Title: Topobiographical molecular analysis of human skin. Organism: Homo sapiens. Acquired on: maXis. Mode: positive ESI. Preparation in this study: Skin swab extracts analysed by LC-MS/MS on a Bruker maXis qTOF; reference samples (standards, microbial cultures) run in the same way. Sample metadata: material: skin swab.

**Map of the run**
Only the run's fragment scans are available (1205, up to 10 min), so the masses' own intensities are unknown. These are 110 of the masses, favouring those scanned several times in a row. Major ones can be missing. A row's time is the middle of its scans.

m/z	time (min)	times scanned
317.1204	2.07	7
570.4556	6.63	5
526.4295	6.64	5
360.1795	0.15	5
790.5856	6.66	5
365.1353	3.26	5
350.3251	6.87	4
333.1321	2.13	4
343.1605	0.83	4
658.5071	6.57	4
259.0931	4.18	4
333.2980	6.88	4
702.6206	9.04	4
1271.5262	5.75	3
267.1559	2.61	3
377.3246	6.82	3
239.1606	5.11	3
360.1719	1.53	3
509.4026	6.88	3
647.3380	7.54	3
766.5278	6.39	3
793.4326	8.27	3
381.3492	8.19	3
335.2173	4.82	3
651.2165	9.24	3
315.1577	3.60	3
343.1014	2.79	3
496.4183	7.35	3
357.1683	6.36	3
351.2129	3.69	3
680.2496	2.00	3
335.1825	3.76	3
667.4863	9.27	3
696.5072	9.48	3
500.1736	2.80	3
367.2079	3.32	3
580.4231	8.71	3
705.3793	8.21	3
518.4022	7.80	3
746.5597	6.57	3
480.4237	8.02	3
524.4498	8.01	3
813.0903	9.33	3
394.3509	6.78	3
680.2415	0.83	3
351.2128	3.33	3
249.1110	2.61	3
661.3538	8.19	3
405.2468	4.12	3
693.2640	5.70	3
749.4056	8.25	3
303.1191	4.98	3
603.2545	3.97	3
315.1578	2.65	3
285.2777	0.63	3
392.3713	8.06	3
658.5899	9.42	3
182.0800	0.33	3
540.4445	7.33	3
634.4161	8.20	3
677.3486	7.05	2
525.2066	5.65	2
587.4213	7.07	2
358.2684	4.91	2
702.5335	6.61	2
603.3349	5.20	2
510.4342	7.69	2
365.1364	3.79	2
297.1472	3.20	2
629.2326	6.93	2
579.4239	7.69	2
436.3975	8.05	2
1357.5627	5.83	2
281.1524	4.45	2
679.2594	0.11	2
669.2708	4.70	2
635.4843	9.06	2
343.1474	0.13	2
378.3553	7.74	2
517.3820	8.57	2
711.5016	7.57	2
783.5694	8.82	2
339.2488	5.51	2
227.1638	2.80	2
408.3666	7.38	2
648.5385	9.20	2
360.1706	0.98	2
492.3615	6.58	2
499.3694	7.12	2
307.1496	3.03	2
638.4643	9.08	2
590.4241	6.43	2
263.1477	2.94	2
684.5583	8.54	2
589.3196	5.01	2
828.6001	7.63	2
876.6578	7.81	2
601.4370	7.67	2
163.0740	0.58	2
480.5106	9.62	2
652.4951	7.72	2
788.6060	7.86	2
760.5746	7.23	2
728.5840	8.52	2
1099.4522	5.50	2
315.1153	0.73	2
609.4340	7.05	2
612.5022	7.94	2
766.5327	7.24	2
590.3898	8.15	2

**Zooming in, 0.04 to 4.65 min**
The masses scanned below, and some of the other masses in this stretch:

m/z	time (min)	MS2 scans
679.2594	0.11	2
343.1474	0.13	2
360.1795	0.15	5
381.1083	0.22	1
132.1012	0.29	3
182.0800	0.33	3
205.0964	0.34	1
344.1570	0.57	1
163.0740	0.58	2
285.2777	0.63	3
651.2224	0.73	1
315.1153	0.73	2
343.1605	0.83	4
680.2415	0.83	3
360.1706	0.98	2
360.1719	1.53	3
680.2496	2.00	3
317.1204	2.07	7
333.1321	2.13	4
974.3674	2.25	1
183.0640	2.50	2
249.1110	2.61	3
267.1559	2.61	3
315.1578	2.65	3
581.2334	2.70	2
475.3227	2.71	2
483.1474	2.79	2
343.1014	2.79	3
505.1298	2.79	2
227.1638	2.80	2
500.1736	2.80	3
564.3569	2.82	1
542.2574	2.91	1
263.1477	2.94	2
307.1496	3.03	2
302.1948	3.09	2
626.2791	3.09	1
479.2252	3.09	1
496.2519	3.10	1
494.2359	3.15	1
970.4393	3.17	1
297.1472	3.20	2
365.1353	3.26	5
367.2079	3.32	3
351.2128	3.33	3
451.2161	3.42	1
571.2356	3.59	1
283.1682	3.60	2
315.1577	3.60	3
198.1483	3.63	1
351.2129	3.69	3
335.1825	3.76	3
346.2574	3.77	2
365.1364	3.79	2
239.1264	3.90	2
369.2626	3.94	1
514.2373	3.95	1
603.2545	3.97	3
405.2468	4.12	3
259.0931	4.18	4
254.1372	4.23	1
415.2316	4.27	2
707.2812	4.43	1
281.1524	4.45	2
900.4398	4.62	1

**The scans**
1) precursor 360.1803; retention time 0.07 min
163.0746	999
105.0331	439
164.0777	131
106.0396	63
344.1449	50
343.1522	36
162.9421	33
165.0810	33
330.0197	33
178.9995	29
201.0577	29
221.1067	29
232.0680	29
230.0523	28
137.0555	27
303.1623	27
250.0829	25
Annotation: [M+NH4]+ of C20H22O5; probably Di(propylene glycol) dibenzoate, CC(COCC(C)OC(=O)c1ccccc1)OC(=O)c1ccccc1 or a near isomer. Likely class: Benzene and substituted derivatives.
Structure candidates for C20H22O5 [M+NH4]+, most likely first:
- 31% Di(propylene glycol) dibenzoate, CC(COCC(C)OC(=O)c1ccccc1)OC(=O)c1ccccc1
- 14% 2-(2-benzoyloxypropoxy)propyl benzoate, CC(COC(=O)c1ccccc1)OCC(C)OC(=O)c1ccccc1
- 6% 2-(1-benzoyloxypropan-2-yloxy)propyl benzoate, CC(COC(=O)c1ccccc1)OC(C)COC(=O)c1ccccc1
- 4% 3-(3-benzoyloxypropoxy)propyl benzoate, O=C(OCCCOCCCOC(=O)c1ccccc1)c1ccccc1
- 45% other
Annotated peaks:
- 105.0331 = C7H5O+
- 163.0746 = C10H11O2+
- 344.1449 = C19H22NO5+ (CH4 lost)

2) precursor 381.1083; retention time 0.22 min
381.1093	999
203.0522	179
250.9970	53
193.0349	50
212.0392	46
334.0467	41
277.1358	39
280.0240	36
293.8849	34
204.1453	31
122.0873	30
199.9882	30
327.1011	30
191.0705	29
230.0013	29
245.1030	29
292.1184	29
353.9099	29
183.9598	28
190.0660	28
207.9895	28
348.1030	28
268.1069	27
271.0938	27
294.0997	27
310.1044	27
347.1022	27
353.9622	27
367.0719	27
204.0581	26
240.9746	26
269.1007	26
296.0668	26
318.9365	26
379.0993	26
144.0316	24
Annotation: Appears at about the same time as scan 1, and together they fit one molecule, C20H22O5, as [M+NH4]+ there and [M+K]+ here. So this ion is probably C20H22KO5+.

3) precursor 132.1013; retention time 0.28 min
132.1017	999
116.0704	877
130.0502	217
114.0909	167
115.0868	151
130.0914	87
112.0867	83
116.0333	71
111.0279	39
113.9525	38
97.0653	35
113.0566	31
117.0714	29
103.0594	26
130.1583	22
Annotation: C6H14NO2+; most likely C6H13NO2 as [M+H]+. No structure assigned.
Structure candidates for C6H13NO2 [M+H]+, most likely first:
- 12% Leucine, CC(C)CC(N)C(=O)O
- 6% Isoleucine, CCC(C)C(N)C(=O)O
- 5% Aminocaproic acid, NCCCCCC(=O)O
- 77% other
Annotated peaks:
- 114.0909 = C6H12NO+ (H2O lost)
- 116.0704 = C5H10NO2+ (CH4 lost)
- 132.1017 = C6H14NO2+ (precursor)

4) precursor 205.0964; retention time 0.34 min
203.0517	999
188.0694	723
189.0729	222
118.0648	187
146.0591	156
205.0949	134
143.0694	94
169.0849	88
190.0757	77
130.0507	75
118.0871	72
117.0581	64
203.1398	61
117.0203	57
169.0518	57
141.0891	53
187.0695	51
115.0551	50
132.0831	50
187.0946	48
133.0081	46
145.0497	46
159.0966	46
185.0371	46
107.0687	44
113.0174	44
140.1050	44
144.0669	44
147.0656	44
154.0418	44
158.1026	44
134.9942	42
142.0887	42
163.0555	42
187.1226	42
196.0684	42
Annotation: Tentative composition C11H13N2O2+. Some main peaks are unassigned, so the spectrum may be mixed.

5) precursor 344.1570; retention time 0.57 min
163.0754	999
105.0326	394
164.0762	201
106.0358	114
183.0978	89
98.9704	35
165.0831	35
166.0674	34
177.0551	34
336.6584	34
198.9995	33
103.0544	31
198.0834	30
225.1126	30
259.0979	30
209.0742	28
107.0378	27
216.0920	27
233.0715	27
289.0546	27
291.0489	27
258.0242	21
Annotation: Tentatively Di(propylene glycol) dibenzoate, CC(COCC(C)OC(=O)c1ccccc1)OC(=O)c1ccccc1 (C20H22O5, [M+H]+). The selected precursor is its M+1 isotope peak.

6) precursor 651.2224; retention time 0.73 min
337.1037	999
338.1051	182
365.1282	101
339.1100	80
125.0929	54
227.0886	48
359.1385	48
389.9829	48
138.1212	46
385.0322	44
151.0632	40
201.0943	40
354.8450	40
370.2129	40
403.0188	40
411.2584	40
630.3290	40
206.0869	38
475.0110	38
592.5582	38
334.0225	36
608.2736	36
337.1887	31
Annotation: Tentative composition C36H36NaO10+.
Annotated peaks:
- 125.0929 = C6H14NaO+

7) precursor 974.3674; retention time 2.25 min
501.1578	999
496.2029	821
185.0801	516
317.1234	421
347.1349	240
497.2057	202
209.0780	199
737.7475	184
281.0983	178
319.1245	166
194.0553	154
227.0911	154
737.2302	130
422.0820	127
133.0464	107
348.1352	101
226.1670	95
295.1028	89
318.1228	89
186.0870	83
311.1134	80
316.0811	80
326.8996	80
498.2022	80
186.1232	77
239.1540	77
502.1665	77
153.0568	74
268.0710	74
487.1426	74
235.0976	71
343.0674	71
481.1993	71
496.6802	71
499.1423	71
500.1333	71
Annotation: C40H64NO26+; most likely C20H30O13 as [2M+NH4]+. No structure assigned. This ion alone may not settle the call.
Annotated peaks:
- 185.0801 = C9H13O4+
- 209.0780 = C11H13O4+
- 227.0911 = C11H15O5+
- 281.0983 = C14H17O6+
- 295.1028 = C11H19O9+
- 316.0811 = C16H14NO6+
- 317.1234 = C14H21O8+
- 348.1352 = C25H18NO+
- 737.2302 = C27H45O23+

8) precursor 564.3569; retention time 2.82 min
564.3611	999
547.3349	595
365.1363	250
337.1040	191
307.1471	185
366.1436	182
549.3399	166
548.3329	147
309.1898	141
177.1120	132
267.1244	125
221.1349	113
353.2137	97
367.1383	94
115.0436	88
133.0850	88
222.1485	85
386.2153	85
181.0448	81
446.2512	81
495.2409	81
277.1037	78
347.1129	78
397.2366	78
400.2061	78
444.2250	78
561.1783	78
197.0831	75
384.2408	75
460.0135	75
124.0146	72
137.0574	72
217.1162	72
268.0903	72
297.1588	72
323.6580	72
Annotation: Tentative composition C24H54NO13+. This scan alone may not settle the call.

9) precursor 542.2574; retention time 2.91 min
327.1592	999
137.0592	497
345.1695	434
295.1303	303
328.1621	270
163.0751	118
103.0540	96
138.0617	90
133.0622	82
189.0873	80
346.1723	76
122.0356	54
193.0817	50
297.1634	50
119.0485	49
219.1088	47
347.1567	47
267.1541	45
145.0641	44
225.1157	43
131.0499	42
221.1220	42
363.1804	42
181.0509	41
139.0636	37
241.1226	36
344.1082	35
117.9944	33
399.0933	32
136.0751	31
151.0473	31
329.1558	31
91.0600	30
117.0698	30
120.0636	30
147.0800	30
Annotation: Ion formula C26H40NO11+; adduct and structure open.
Annotated peaks:
- 103.0540 = C8H7+
- 119.0485 = C8H7O+
- 131.0499 = C9H7O+
- 133.0622 = C9H9O+
- 137.0592 = C8H9O2+
- 145.0641 = C10H9O+
- 163.0751 = C10H11O2+
- 295.1303 = C19H19O3+
- 297.1634 = C23H21+
- 363.1804 = C20H27O6+

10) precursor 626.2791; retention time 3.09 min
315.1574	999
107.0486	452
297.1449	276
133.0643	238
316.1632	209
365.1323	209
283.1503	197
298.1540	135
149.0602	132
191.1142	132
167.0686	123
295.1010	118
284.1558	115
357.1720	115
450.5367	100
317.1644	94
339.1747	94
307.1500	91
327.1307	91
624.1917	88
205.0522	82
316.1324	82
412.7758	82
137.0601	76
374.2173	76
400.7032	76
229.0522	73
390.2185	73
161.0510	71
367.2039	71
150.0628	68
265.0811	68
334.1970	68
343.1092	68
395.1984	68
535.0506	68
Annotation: Tentative composition C30H44NO13+.
Annotated peaks:
- 107.0486 = C7H7O+
- 133.0643 = C9H9O+
- 137.0601 = C8H9O2+
- 149.0602 = C9H9O2+
- 167.0686 = C9H11O3+
- 229.0522 = C6H13O9+
- 283.1503 = C15H23O5+
- 295.1010 = C11H19O9+
- 297.1449 = C19H21O3+
- 315.1574 = C19H23O4+
- 316.1324 = C21H18NO2+
- 343.1092 = C26H15O+
- 357.1720 = C14H29O10+
- 367.2039 = C27H27O+
- 374.2173 = C18H32NO7+

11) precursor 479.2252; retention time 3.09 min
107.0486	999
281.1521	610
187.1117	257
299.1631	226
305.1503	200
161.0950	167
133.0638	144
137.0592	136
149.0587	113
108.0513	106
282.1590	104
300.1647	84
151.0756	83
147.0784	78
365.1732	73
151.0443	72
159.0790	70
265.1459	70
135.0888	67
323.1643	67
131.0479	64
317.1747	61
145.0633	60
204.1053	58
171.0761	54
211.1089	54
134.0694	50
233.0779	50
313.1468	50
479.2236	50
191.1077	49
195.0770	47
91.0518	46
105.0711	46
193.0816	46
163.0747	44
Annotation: [M+H]+ of C25H34O9; a weak lead is OCC1OC(OC(CCc2ccc(O)cc2)CC(O)CCc2ccc(O)cc2)C(O)C(O)C1O or something close to it.
Structure candidates for C25H34O9 [M+H]+, most likely first:
- 32% OCC1OC(OC(CCc2ccc(O)cc2)CC(O)CCc2ccc(O)cc2)C(O)C(O)C1O
- 4% OCC1OC(OC(CCc2ccc(O)cc2)C(O)CCCc2ccc(O)cc2)C(O)C(O)C1O
- 64% other
Annotated peaks:
- 91.0518 = C7H7+
- 105.0711 = C8H9+
- 107.0486 = C7H7O+
- 131.0479 = C9H7O+
- 133.0638 = C9H9O+
- 137.0592 = C8H9O2+
- 145.0633 = C10H9O+
- 147.0784 = C10H11O+
- 149.0587 = C9H9O2+
- 151.0756 = C9H11O2+
- 159.0790 = C11H11O+
- 161.0950 = C11H13O+
- 163.0747 = C10H11O2+
- 187.1117 = C13H15O+
- 191.1077 = C12H15O2+
- 195.0770 = C14H11O+
- 211.1089 = C15H15O+
- 233.0779 = C13H13O4+
- 281.1521 = C19H21O2+
- 299.1631 = C19H23O3+
- 313.1468 = C12H25O9+
- 317.1747 = C19H25O4+
- 365.1732 = C23H25O4+
- 479.2236 = C25H35O9+ (precursor)

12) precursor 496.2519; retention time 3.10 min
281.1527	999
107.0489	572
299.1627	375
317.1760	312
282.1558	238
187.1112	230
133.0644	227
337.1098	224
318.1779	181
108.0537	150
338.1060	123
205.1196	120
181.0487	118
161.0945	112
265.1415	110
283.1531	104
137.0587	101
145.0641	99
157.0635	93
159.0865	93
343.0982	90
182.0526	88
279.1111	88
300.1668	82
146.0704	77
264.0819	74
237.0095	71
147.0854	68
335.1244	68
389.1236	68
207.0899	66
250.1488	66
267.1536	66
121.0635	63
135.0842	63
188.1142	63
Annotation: Elutes with scan 11, and together they fit one molecule, C25H34O9, as [M+H]+ there and [M+NH4]+ here. So this ion is probably C25H38NO9+.
Annotated peaks:
- 107.0489 = C7H7O+
- 121.0635 = C8H9O+
- 133.0644 = C9H9O+
- 137.0587 = C8H9O2+
- 145.0641 = C10H9O+
- 157.0635 = C11H9O+
- 161.0945 = C11H13O+
- 181.0487 = C9H9O4+
- 187.1112 = C13H15O+
- 205.1196 = C13H17O2+
- 265.1415 = C15H21O4+
- 283.1531 = C15H23O5+
- 299.1627 = C19H23O3+
- 343.0982 = C15H19O9+

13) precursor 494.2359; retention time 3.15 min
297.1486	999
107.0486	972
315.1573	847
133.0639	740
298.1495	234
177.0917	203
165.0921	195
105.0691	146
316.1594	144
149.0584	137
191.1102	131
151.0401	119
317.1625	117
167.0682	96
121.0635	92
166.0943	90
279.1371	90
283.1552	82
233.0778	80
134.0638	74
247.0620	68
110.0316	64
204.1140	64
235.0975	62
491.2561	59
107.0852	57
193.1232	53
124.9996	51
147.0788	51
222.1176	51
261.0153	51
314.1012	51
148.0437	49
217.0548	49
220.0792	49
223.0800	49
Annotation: [M+NH4]+ of C25H32O9; a weak lead is O=C(CCc1ccc(O)cc1)CC(CCc1ccc(O)cc1)OC1OC(CO)C(O)C(O)C1O or something close to it.
Annotated peaks:
- 105.0691 = C8H9+
- 107.0486 = C7H7O+
- 107.0852 = C8H11+
- 121.0635 = C8H9O+
- 133.0639 = C9H9O+
- 147.0788 = C10H11O+
- 149.0584 = C9H9O2+
- 167.0682 = C9H11O3+
- 177.0917 = C11H13O2+
- 193.1232 = C12H17O2+
- 217.0548 = C5H13O9+
- 220.0792 = C8H14NO6+
- 223.0800 = C8H15O7+
- 233.0778 = C13H13O4+
- 297.1486 = C19H21O3+
- 315.1573 = C19H23O4+

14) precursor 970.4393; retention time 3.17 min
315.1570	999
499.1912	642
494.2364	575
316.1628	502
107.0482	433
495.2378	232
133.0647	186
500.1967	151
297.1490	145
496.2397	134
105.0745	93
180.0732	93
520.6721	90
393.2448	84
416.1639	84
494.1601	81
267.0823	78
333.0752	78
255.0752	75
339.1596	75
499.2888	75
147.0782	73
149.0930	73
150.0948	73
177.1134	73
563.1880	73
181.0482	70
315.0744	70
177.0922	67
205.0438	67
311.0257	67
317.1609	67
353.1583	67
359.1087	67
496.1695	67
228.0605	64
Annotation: Elutes with scan 13, and together they fit one molecule, C25H32O9, as [M+NH4]+ there and [2M+NH4]+ here. [2M+NH4]+ of C25H32O9; a weak lead is O=C(CCc1ccc(O)cc1)CC(CCc1ccc(O)cc1)OC1OC(CO)C(O)C(O)C1O or something close to it. This ion alone may not settle the call.
Annotated peaks:
- 107.0482 = C7H7O+
- 133.0647 = C9H9O+
- 147.0782 = C10H11O+
- 181.0482 = C9H9O4+
- 267.0823 = C13H15O6+
- 297.1490 = C19H21O3+
- 315.1570 = C19H23O4+
- 333.0752 = C20H13O5+
- 353.1583 = C18H25O7+
- 499.2888 = C26H43O9+

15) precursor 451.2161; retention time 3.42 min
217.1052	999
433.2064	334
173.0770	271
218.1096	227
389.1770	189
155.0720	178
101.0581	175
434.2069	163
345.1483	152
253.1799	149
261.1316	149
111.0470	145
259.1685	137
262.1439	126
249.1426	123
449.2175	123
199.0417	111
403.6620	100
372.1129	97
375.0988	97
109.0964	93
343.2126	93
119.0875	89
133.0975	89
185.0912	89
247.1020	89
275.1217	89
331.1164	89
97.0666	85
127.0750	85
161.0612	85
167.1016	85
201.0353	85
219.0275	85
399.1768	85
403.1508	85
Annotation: C20H35O11+; most likely C20H34O11 as [M+H]+. No structure assigned. Likely class: Carboxylic acids and derivatives. This scan alone may not settle the call.
Structure candidates for C20H34O11 [M+H]+, most likely first:
- 6% O=C(O)CCCCC(=O)OCCOCCOC(=O)CCCCC(=O)OCCOCCO (in silico)
- 5% O=C(CCCCC(=O)OCCOCCOC(=O)CCCCC(=O)OCCO)OCCO (in silico)
- 89% other
Annotated peaks:
- 101.0581 = C5H9O2+
- 127.0750 = C7H11O2+
- 199.0417 = C5H11O8+
- 217.1052 = C10H17O5+
- 219.0275 = C11H7O5+
- 253.1799 = C15H25O3+
- 259.1685 = C17H23O2+
- 261.1316 = C12H21O6+
- 343.2126 = C18H31O6+
- 389.1770 = C18H29O9+ (C2H6O2 lost)
- 433.2064 = C20H33O10+ (H2O lost)

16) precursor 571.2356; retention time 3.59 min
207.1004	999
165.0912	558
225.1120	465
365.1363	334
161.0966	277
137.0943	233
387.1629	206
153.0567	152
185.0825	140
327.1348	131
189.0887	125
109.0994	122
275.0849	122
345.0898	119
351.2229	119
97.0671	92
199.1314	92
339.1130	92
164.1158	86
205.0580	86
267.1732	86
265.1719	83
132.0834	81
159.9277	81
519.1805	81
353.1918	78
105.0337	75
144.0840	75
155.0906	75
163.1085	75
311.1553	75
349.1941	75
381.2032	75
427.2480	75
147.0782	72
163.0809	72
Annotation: C27H39O13+; most likely C27H38O13 as [M+H]+. No structure assigned. This scan alone may not settle the call.
Annotated peaks:
- 105.0337 = C7H5O+
- 109.0994 = C8H13+
- 137.0943 = C9H13O+
- 147.0782 = C10H11O+
- 161.0966 = C11H13O+
- 165.0912 = C10H13O2+
- 189.0887 = C12H13O2+
- 199.1314 = C11H19O3+
- 207.1004 = C12H15O3+
- 225.1120 = C12H17O4+
- 267.1732 = C19H23O+
- 353.1918 = C19H29O6+
- 381.2032 = C24H29O4+
- 387.1629 = C18H27O9+
- 519.1805 = C26H31O11+

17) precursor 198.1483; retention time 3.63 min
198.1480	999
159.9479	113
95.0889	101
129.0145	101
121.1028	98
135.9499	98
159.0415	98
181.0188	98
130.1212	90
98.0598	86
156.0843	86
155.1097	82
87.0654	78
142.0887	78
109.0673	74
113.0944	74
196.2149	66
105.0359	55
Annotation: Tentative composition C11H20NO2+. This scan alone may not settle the call.

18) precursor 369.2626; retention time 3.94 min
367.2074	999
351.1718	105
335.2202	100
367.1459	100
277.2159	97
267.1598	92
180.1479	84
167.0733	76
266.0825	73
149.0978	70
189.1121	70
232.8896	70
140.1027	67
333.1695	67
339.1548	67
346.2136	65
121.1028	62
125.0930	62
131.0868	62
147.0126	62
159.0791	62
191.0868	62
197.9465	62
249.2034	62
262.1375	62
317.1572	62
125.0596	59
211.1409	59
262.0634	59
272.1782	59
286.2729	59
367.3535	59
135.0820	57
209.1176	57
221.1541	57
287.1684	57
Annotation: Tentative composition C21H37O5+. Some main peaks are unassigned, so the spectrum may be mixed.

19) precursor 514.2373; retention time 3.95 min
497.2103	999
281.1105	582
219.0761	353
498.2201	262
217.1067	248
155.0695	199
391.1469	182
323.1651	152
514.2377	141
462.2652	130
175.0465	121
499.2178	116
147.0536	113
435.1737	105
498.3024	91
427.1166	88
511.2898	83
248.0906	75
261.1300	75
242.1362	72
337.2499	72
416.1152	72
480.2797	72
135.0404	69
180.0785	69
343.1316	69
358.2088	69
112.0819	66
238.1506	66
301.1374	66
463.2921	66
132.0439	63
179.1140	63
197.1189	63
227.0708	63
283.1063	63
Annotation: C23H36N3O10+; most likely C23H32N2O10 as [M+NH4]+. No structure assigned. This scan alone may not settle the call.
Annotated peaks:
- 132.0439 = C8H6NO+
- 135.0404 = C3H7N2O4+
- 147.0536 = C8H7N2O+
- 155.0695 = C8H11O3+
- 180.0785 = C13H10N+
- 217.1067 = C10H17O5+
- 219.0761 = C11H11N2O3+
- 227.0708 = C14H11O3+
- 242.1362 = C12H20NO4+
- 248.0906 = C13H14NO4+
- 261.1300 = C12H21O6+
- 281.1105 = C13H17N2O5+
- 301.1374 = C13H21N2O6+
- 343.1316 = C11H23N2O10+
- 435.1737 = C21H27N2O8+
- 497.2103 = C23H33N2O10+ (NH3 lost)
- 514.2377 = C23H36N3O10+ (precursor)

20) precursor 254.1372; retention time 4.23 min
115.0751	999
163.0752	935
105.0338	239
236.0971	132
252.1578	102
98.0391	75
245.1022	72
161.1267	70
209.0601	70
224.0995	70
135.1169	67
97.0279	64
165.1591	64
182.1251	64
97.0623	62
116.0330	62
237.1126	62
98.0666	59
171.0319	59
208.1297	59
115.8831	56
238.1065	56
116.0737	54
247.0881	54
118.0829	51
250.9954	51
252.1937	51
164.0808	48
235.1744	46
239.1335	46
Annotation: Tentative composition C13H20NO4+. This ion alone may not settle the call.
Annotated peaks:
- 97.0279 = C5H5O2+
- 105.0338 = C7H5O+
- 115.0751 = C6H11O2+
- 135.1169 = C10H15+
- 163.0752 = C10H11O2+ (C3H9NO2 lost)
- 208.1297 = C12H18NO2+ (CH2O2 lost)
- 237.1126 = C13H17O4+ (NH3 lost)
- 238.1065 = C12H16NO4+ (CH4 lost)

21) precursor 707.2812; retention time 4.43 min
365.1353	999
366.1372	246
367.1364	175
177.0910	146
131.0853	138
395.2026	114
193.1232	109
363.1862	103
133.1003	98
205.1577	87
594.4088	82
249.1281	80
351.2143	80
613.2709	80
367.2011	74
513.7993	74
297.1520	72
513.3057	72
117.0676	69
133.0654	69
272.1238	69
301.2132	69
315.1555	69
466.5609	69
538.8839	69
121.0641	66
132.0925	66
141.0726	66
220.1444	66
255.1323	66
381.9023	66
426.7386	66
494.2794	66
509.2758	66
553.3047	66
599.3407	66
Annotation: Tentative composition C40H44NaO10+. This ion alone may not settle the call.
Annotated peaks:
- 121.0641 = C8H9O+
- 131.0853 = C10H11+
- 133.0654 = C9H9O+
- 133.1003 = C10H13+
- 177.0910 = C11H13O2+
- 193.1232 = C12H17O2+
- 205.1577 = C14H21O+
- 249.1281 = C18H17O+
- 255.1323 = C15H20NaO2+
- 297.1520 = C12H25O8+
- 513.3057 = C36H42NaO+

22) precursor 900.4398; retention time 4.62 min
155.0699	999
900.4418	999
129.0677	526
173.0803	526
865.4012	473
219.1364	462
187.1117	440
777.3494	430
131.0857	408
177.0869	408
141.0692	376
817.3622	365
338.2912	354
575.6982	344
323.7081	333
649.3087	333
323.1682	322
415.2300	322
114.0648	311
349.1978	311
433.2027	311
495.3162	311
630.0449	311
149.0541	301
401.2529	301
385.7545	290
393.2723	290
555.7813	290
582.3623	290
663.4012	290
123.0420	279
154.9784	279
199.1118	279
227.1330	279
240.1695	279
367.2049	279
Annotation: Tentative composition C40H70NO21+. This scan alone may not settle the call.
Annotated peaks:
- 123.0420 = C7H7O2+
- 129.0677 = C10H9+
- 131.0857 = C10H11+
- 141.0692 = C11H9+
- 155.0699 = C8H11O3+
- 173.0803 = C8H13O4+
- 187.1117 = C13H15O+
- 199.1118 = C14H15O+
- 219.1364 = C14H19O2+
- 323.1682 = C14H27O8+
- 349.1978 = C20H29O5+
- 367.2049 = C27H27O+
- 393.2723 = C27H37O2+
- 401.2529 = C21H37O7+
- 415.2300 = C21H35O8+
- 495.3162 = C24H47O10+
- 582.3623 = C31H52NO9+
- 649.3087 = C30H49O15+
- 817.3622 = C35H61O21+ (C5H9N lost)
- 865.4012 = C40H65O20+ (H2O + NH3 lost)
- 900.4418 = C40H70NO21+ (precursor)

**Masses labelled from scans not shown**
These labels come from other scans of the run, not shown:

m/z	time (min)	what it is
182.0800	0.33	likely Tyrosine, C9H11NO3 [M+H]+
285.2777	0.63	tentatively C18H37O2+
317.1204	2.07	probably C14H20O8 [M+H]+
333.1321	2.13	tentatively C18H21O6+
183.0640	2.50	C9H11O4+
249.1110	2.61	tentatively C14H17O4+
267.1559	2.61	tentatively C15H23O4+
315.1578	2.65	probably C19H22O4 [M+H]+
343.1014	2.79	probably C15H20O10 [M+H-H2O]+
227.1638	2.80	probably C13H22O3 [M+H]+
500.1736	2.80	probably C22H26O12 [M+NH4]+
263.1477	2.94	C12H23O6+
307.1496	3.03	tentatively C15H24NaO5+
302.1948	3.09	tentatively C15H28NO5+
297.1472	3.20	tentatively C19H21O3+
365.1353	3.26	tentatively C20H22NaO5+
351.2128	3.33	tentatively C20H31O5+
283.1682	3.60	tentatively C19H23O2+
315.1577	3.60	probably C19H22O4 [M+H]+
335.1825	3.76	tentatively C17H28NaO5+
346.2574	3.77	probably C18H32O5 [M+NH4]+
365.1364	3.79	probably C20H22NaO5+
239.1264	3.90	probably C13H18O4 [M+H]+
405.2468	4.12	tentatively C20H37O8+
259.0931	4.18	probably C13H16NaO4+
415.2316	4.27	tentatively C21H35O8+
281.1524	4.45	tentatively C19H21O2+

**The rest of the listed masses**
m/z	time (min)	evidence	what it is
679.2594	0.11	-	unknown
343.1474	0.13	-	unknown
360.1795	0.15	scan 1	likely Di(propylene glycol) dibenzoate or an isomer, C20H22O5 [M+NH4]+, usually a lab contaminant
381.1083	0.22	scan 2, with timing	probably [M+K]+ of the molecule that gives 360.1795 (likely Di(propylene glycol) dibenzoate or an isomer), usually a lab contaminant
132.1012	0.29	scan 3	probably C6H13NO2 [M+H]+
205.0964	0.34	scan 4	tentatively C11H13N2O2+ (the spectrum may be mixed)
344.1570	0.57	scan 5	perhaps an isotope peak of C20H23O5+
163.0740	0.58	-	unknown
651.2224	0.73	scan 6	tentatively C36H36NaO10+
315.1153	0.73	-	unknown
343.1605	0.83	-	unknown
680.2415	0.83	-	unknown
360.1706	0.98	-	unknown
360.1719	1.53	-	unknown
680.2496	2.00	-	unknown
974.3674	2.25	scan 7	probably C20H30O13 [2M+NH4]+
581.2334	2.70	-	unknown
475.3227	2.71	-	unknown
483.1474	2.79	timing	probably [M+H]+ of the molecule that gives 500.1736 (C22H26O12)
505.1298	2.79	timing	probably [M+Na]+ of the molecule that gives 500.1736 (C22H26O12)
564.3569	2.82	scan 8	tentatively C24H54NO13+
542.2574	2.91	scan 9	C26H40NO11+
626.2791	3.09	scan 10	tentatively C30H44NO13+
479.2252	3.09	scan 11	tentatively OCC1OC(OC(CCc2ccc(O)cc2)CC(O)CCc2ccc(O)cc2)C(O)C(O)C1O or an isomer, C25H34O9 [M+H]+
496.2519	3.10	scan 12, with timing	probably [M+NH4]+ of the molecule that gives 479.2252 (C25H34O9)
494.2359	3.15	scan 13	tentatively O=C(CCc1ccc(O)cc1)CC(CCc1ccc(O)cc1)OC1OC(CO)C(O)C(O)C1O or an isomer, C25H32O9 [M+NH4]+
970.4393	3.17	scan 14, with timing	probably [2M+NH4]+ of the molecule that gives 494.2359 (C25H32O9)
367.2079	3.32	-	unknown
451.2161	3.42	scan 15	probably C20H34O11 [M+H]+
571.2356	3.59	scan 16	probably C27H38O13 [M+H]+
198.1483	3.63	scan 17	tentatively C11H20NO2+
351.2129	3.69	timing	probably [M+Na]+ of the molecule that gives 346.2574 (C18H32O5)
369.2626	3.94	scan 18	tentatively C21H37O5+ (the spectrum may be mixed)
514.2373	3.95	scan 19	probably C23H32N2O10 [M+NH4]+
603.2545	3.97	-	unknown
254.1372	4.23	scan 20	tentatively C13H20NO4+
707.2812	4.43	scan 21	tentatively C40H44NaO10+
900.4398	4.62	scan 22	tentatively C40H70NO21+

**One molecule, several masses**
- At 0.15 min, 2 masses probably come from one molecule, likely Di(propylene glycol) dibenzoate or an isomer (C20H22O5), usually a lab contaminant: 360.1795 [M+NH4]+ and 381.1083 [M+K]+.
- At 2.80 min, 3 masses probably come from one molecule, C22H26O12: 500.1736 [M+NH4]+, 483.1474 [M+H]+ and 505.1298 [M+Na]+.
- At 3.09 min, 2 masses probably come from one molecule, tentatively OCC1OC(OC(CCc2ccc(O)cc2)CC(O)CCc2ccc(O)cc2)C(O)C(O)C1O or an isomer (C25H34O9): 479.2252 [M+H]+ and 496.2519 [M+NH4]+.
- At 3.15 min, 2 masses probably come from one molecule, tentatively O=C(CCc1ccc(O)cc1)CC(CCc1ccc(O)cc1)OC1OC(CO)C(O)C(O)C1O or an isomer (C25H32O9): 494.2359 [M+NH4]+ and 970.4393 [2M+NH4]+.
- At 3.77 min, 2 masses probably come from one molecule, C18H32O5: 346.2574 [M+NH4]+ and 351.2129 [M+Na]+.